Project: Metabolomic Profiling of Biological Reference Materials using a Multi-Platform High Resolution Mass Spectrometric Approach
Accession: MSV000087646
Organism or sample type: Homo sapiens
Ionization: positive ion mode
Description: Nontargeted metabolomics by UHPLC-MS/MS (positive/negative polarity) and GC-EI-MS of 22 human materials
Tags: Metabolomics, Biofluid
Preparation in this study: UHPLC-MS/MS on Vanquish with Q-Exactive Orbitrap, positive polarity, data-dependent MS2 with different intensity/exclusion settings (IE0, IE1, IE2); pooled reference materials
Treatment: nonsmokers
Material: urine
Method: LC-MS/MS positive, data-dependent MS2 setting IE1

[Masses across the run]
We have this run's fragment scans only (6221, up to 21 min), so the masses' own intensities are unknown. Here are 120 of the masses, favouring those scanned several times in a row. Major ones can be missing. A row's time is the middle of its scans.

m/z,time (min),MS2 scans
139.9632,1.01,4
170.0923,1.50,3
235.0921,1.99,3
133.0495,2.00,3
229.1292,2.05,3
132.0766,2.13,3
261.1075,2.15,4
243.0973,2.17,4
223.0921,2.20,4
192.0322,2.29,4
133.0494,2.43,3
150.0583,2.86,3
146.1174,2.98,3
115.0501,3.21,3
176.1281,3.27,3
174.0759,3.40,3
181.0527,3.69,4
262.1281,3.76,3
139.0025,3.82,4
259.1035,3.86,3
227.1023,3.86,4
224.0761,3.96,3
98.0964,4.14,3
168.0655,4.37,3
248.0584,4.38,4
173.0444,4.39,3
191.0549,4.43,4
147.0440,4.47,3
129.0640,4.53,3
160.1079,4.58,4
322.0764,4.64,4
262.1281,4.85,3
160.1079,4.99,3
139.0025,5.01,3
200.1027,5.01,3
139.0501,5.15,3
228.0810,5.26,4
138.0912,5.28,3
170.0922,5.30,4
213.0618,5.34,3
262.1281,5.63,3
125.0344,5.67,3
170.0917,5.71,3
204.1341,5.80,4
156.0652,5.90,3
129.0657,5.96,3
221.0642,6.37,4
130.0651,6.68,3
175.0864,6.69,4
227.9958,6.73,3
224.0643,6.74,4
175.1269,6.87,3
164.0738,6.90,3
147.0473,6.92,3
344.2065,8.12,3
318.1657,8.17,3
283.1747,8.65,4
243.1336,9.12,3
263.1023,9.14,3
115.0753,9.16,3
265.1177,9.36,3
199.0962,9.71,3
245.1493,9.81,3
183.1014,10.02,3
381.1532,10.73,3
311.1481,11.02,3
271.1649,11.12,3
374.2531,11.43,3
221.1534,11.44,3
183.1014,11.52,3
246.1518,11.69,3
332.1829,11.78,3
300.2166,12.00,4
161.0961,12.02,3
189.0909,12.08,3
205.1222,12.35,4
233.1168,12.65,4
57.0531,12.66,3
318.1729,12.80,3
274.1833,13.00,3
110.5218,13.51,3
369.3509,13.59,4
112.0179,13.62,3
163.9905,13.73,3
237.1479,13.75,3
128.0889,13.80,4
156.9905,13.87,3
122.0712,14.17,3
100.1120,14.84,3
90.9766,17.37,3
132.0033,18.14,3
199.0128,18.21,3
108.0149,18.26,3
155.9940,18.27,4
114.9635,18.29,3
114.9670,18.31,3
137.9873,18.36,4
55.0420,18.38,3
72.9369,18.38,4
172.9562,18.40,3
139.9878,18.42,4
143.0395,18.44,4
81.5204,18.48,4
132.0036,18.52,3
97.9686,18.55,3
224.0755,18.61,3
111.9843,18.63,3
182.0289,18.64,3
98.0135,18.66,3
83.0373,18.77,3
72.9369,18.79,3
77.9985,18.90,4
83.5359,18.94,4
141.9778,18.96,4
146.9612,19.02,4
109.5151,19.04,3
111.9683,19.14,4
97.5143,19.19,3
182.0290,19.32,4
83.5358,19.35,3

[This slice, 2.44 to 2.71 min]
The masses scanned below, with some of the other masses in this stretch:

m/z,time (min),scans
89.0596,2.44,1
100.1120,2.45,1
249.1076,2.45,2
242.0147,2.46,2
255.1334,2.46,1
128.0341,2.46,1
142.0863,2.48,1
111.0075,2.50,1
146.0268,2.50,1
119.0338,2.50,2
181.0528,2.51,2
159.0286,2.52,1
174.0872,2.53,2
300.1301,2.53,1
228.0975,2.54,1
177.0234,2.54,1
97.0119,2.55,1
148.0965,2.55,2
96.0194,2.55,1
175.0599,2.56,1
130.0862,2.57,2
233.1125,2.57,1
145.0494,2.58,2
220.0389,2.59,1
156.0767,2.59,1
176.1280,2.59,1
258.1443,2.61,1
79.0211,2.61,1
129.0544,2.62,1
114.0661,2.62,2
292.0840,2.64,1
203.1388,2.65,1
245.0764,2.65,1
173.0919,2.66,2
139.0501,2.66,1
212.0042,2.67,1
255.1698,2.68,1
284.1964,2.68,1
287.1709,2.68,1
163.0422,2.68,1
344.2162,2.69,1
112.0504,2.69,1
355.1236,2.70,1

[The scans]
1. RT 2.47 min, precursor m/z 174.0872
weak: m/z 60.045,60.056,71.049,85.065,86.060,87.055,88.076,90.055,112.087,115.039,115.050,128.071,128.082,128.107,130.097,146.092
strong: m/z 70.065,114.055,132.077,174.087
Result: Tentatively 2-oxoarginine, N=C(N)NCCCC(=O)C(=O)O (C6H11N3O3, [M+H]+). Estimated probability 0.54. Likely class: Carboxylic acids and derivatives.
Assigned peaks: 70.065: C4H8N+ | 71.049: C4H7O+ | 88.076: C4H10NO+ (C2H2N2O2 lost) | 90.055: C3H8NO2+ (C3H4N2O lost) | 112.087: C5H10N3+ (CH2O3 lost) | 114.055: C5H8NO2+ (CH4N2O lost) | 130.097: C5H12N3O+ (CO2 lost) | 132.077: C4H10N3O2+ (C2H2O lost) | 174.087: C6H12N3O3+ precursor
Chance of each structure for C6H11N3O3 [M+H]+: 2-oxoarginine, N=C(N)NCCCC(=O)C(=O)O, p=0.54 | none of these, p=0.46

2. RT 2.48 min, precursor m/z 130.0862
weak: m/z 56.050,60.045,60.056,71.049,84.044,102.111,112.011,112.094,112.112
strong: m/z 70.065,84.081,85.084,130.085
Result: Likely formula C6H11NO2 ([M+H]+, ion C6H12NO2+). Estimated probability 0.71.
Assigned peaks: 56.050: C3H6N+ (C3H6O2 lost) | 70.065: C4H8N+ (C2H4O2 lost) | 71.049: C4H7O+ (C2H5NO lost) | 84.044: C4H6NO+ (C2H6O lost) | 84.081: C5H10N+ (CH2O2 lost) | 130.085: C6H12NO2+ precursor

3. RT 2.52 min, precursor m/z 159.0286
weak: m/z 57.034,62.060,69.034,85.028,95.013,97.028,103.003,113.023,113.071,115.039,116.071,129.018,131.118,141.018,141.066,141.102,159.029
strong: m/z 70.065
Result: Losses from the precursor: CH2O2 to 113.023, CH2O2 + H2O to 95.013, C2H2O3 to 85.028. By mass alone: 141.018 C6H5O4+, 113.023 C5H5O3+, 103.003 C3H3O4+, 97.028 C5H5O2+, 95.013 C5H3O2+, 85.028 C4H5O2+, 57.034 C3H5O+. Formula: undetermined. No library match.

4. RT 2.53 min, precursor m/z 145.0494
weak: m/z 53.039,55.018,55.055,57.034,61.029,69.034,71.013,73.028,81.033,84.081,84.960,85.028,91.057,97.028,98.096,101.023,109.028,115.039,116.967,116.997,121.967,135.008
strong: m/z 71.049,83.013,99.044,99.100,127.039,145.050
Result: Composition C6H9O4+; not identified further. Estimated probability 1.00.
Assigned peaks: 53.039: C4H5+ (C2H4O4 lost) | 55.018: C3H3O+ (C3H6O3 lost) | 57.034: C3H5O+ (C3H4O3 lost) | 69.034: C4H5O+ (C2H4O3 lost) | 71.013: C3H3O2+ (C3H6O2 lost) | 71.049: C4H7O+ (C2H2O3 lost) | 81.033: C5H5O+ (CH2O2 + H2O lost) | 83.013: C4H3O2+ (C2H6O2 lost) | 85.028: C4H5O2+ (C2H4O2 lost) | 97.028: C5H5O2+ (CH4O2 lost) | 99.044: C5H7O2+ (CH2O2 lost) | 101.023: C4H5O3+ (C2H4O lost) | 115.039: C5H7O3+ (CH2O lost) | 127.039: C6H7O3+ (H2O lost) | 145.050: C6H9O4+ precursor

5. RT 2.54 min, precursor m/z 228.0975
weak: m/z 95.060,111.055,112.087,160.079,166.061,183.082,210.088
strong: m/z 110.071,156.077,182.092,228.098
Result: Likely 2-(1-carboxyethylamino)-3-(1H-imidazol-5-yl)propanoic acid, CC(NC(Cc1cnc[nH]1)C(=O)O)C(=O)O or a close isomer (C9H13N3O4, [M+H]+). Estimated probability 0.81. Likely class: Carboxylic acids and derivatives.
Assigned peaks: 110.071: C5H8N3+ | 156.077: C6H10N3O2+ (C3H4O2 lost) | 182.092: C8H12N3O2+ (CH2O2 lost) | 210.088: C9H12N3O3+ (H2O lost) | 228.098: C9H14N3O4+ precursor

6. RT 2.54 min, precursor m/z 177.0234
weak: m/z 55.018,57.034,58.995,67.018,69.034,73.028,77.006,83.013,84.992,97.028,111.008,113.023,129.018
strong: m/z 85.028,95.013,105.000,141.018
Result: By mass alone: 129.018 C5H5O4+, 113.023 C5H5O3+, 97.028 C5H5O2+, 85.028 C4H5O2+, 73.028 C3H5O2+, 69.034 C4H5O+, 57.034 C3H5O+. Formula: undetermined. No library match.

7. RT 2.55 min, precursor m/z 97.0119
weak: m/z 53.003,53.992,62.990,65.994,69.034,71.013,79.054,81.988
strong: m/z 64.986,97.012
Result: Losses from the precursor: CH4O to 64.986. Formula: undetermined. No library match.

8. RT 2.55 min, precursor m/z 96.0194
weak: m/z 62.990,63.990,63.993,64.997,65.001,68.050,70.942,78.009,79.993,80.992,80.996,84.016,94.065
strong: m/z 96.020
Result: Composition C2H7O2S+; not identified further. What was isolated is the M+1 isotope of that ion.

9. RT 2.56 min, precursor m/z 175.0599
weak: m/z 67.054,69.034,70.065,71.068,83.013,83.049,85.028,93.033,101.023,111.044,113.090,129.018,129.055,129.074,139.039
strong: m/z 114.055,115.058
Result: Best ion formula, uncertain: C7H11O5+. Some main peaks are unassigned, so the spectrum may be mixed.

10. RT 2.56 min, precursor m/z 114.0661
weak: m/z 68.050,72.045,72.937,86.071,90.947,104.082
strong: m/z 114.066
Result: Likely Creatinine, CN1CC(=O)NC1=N or a close isomer (C4H7N3O, [M+H]+). Estimated probability 0.71.
Assigned peaks: 72.045: C3H6NO+ (CH2N2 lost) | 86.071: C3H8N3+ (CO lost) | 114.066: C4H8N3O+ precursor
Chance of each structure: Creatinine, CN1CC(=O)NC1=N as [M+H]+, p=0.35 | Creatine, CN(CC(=O)O)C(=N)N as [M+H-H2O]+, p=0.07 | none of these, p=0.58

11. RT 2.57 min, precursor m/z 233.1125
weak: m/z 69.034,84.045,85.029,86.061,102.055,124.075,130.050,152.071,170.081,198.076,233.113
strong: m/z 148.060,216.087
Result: Tentatively 2-(4-aminobutanoylamino)pentanedioic acid, NCCCC(=O)NC(CCC(=O)O)C(=O)O (C9H16N2O5, [M+H]+). Estimated probability 0.61. Likely class: Carboxylic acids and derivatives.
Assigned peaks: 86.061: C4H8NO+ | 102.055: C4H8NO2+ | 130.050: C5H8NO3+ | 148.060: C5H10NO4+ (C4H7NO lost) | 170.081: C8H12NO3+ (CH5NO2 lost) | 198.076: C9H12NO4+ (H2O + NH3 lost) | 216.087: C9H14NO5+ (NH3 lost) | 233.113: C9H17N2O5+ precursor
Chance of each structure for C9H16N2O5 [M+H]+: 2-(4-aminobutanoylamino)pentanedioic acid, NCCCC(=O)NC(CCC(=O)O)C(=O)O, p=0.61 | gamma-Glutamyl-GABA, NC(CCC(=O)NCCCC(=O)O)C(=O)O, p=0.04 | none of these, p=0.35

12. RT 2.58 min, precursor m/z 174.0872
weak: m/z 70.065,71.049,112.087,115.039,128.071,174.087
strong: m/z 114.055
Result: Composition C6H12N3O3+; not identified further. Estimated probability 0.99.
Assigned peaks: 70.065: C4H8N+ | 114.055: C5H8NO2+ (CH4N2O lost) | 174.087: C6H12N3O3+ precursor
Chance of each structure for C6H11N3O3 [M+H]+: 2-oxoarginine, N=C(N)NCCCC(=O)C(=O)O, p=0.41 | none of these, p=0.59

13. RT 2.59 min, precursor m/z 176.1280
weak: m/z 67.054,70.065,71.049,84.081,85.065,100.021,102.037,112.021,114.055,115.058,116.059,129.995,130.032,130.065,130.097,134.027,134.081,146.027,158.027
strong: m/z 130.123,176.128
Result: Likely formula C8H17NO3 ([M+H]+, ion C8H18NO3+). Estimated probability 0.90. Likely class: Carboxylic acids and derivatives.
Assigned peaks: 85.065: C5H9O+ (C3H9NO2 lost) | 114.055: C5H8NO2+ | 130.123: C7H16NO+ (CH2O2 lost) | 176.128: C8H18NO3+ precursor
Chance of each structure for C8H17NO3 [M+H]+: 2-(1-hydroxypropan-2-ylamino)-3-methylbutanoic acid, CC(CO)NC(C(=O)O)C(C)C, p=0.22 | 2-(3-hydroxypropylamino)-3-methylbutanoic acid, CC(C)C(NCCCO)C(=O)O, p=0.03 | 2-(5-hydroxypentylamino)propanoic acid, CC(NCCCCCO)C(=O)O, p=0.03 | none of these, p=0.72

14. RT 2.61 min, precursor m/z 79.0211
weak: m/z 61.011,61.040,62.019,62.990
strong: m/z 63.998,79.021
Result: C2H6OS, seen as [M+H]+; assigned to Dimethyl sulfoxide, C[S+](C)[O-]. Estimated probability 0.90.
Assigned peaks: 61.011: C2H5S+ (H2O lost) | 79.021: C2H7OS+ precursor
Chance of each structure for C2H6OS [M+H]+: Dimethyl sulfoxide, C[S+](C)[O-], p=0.90 | none of these, p=0.10

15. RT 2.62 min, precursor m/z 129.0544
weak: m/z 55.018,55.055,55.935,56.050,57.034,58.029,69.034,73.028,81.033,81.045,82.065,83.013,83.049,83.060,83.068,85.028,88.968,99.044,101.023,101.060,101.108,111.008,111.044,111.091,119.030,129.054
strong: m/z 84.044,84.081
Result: Losses from the precursor: CH2O2 to 83.049, C2H6O to 83.013. By mass alone: 111.044 C6H7O2+, 85.028 C4H5O2+, 84.044 C4H6NO+, 83.060 C4H7N2+, 83.049 C5H7O+, 83.013 C4H3O2+, 69.034 C4H5O+, 57.034 C3H5O+, 55.055 C4H7+. Commonly read as 84.044 (glutamate or glutamine fragment), though other structures fit. Formula: undetermined. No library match.

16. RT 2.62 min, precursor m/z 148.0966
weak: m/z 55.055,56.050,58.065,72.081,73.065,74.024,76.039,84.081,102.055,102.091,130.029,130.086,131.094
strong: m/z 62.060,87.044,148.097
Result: Composition C6H14NO3+; not identified further. Estimated probability 1.00.
Assigned peaks: 58.065: C3H8N+ (C3H6O3 lost) | 62.060: C2H8NO+ (C4H6O2 lost) | 74.024: C2H4NO2+ (C4H10O lost) | 84.081: C5H10N+ (CH2O2 + H2O lost) | 87.044: C4H7O2+ (C2H7NO lost) | 102.091: C5H12NO+ (CH2O2 lost) | 130.086: C6H12NO2+ (H2O lost) | 148.097: C6H14NO3+ precursor

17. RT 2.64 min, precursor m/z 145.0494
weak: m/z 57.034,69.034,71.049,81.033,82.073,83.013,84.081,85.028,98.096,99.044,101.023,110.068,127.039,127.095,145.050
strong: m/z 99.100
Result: Composition C6H9O4+; not identified further.

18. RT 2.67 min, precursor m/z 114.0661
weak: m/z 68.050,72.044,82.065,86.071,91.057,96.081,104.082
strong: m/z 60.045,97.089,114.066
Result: Composition C4H8N3O+; not identified further. Estimated probability 0.99.
Assigned peaks: 60.045: C2H6NO+ (C2H2N2 lost) | 86.071: C3H8N3+ (CO lost) | 114.066: C4H8N3O+ precursor
Chance of each structure: Creatine, CN(CC(=O)O)C(=N)N as [M+H-H2O]+, p=0.26 | Creatinine, CN1CC(=O)NC1=N as [M+H]+, p=0.15 | none of these, p=0.59

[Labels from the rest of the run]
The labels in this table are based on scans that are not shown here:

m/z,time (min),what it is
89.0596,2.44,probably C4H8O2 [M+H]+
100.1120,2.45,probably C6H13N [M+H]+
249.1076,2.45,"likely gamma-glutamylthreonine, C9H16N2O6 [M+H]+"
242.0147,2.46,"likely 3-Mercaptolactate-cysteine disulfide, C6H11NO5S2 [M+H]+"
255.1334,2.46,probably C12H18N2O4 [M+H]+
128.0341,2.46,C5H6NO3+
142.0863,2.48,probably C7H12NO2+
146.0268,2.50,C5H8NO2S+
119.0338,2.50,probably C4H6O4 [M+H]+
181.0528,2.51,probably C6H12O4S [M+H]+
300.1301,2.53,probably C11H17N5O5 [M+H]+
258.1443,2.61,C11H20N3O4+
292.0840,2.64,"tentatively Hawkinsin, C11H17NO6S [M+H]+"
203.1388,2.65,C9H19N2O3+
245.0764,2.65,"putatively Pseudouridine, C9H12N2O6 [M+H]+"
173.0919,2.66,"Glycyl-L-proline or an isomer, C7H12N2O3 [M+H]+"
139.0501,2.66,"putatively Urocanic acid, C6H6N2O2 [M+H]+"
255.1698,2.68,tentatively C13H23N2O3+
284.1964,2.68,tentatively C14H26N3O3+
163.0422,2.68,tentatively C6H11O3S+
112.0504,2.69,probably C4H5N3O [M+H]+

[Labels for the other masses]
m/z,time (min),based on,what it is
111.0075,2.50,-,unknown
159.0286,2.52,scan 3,unknown
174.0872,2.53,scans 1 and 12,"tentatively 2-oxoarginine, C6H11N3O3 [M+H]+"
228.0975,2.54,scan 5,"likely 2-(1-carboxyethylamino)-3-(1H-imidazol-5-yl)propanoic acid or an isomer, C9H13N3O4 [M+H]+"
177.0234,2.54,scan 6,unknown
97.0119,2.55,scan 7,unknown
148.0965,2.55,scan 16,C6H14NO3+
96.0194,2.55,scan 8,perhaps an isotope peak of C2H7O2S+
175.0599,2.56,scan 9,tentatively C7H11O5+ (the spectrum may be mixed)
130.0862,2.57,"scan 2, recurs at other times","probably C6H11NO2 [M+H]+ (perhaps background, or a peak's tail)"
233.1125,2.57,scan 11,"tentatively 2-(4-aminobutanoylamino)pentanedioic acid, C9H16N2O5 [M+H]+"
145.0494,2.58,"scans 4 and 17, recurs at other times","C6H9O4+ (perhaps background, or a peak's tail)"
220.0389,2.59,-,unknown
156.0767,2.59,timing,probably [M+NH4]+ of the molecule that gives 139.0501 (putatively Urocanic acid)
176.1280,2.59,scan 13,probably C8H17NO3 [M+H]+
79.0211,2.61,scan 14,"Dimethyl sulfoxide, C2H6OS [M+H]+, usually a lab contaminant"
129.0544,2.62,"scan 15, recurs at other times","unknown (perhaps background, or a peak's tail)"
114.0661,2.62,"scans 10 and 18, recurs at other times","likely Creatinine or an isomer, C4H7N3O [M+H]+ (perhaps background, or a peak's tail)"
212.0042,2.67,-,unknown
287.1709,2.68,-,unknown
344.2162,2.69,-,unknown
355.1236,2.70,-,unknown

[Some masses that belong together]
- At 2.66 min, 2 masses probably come from one molecule, putatively Urocanic acid (C6H6N2O2): 139.0501 [M+H]+ and 156.0767 [M+NH4]+.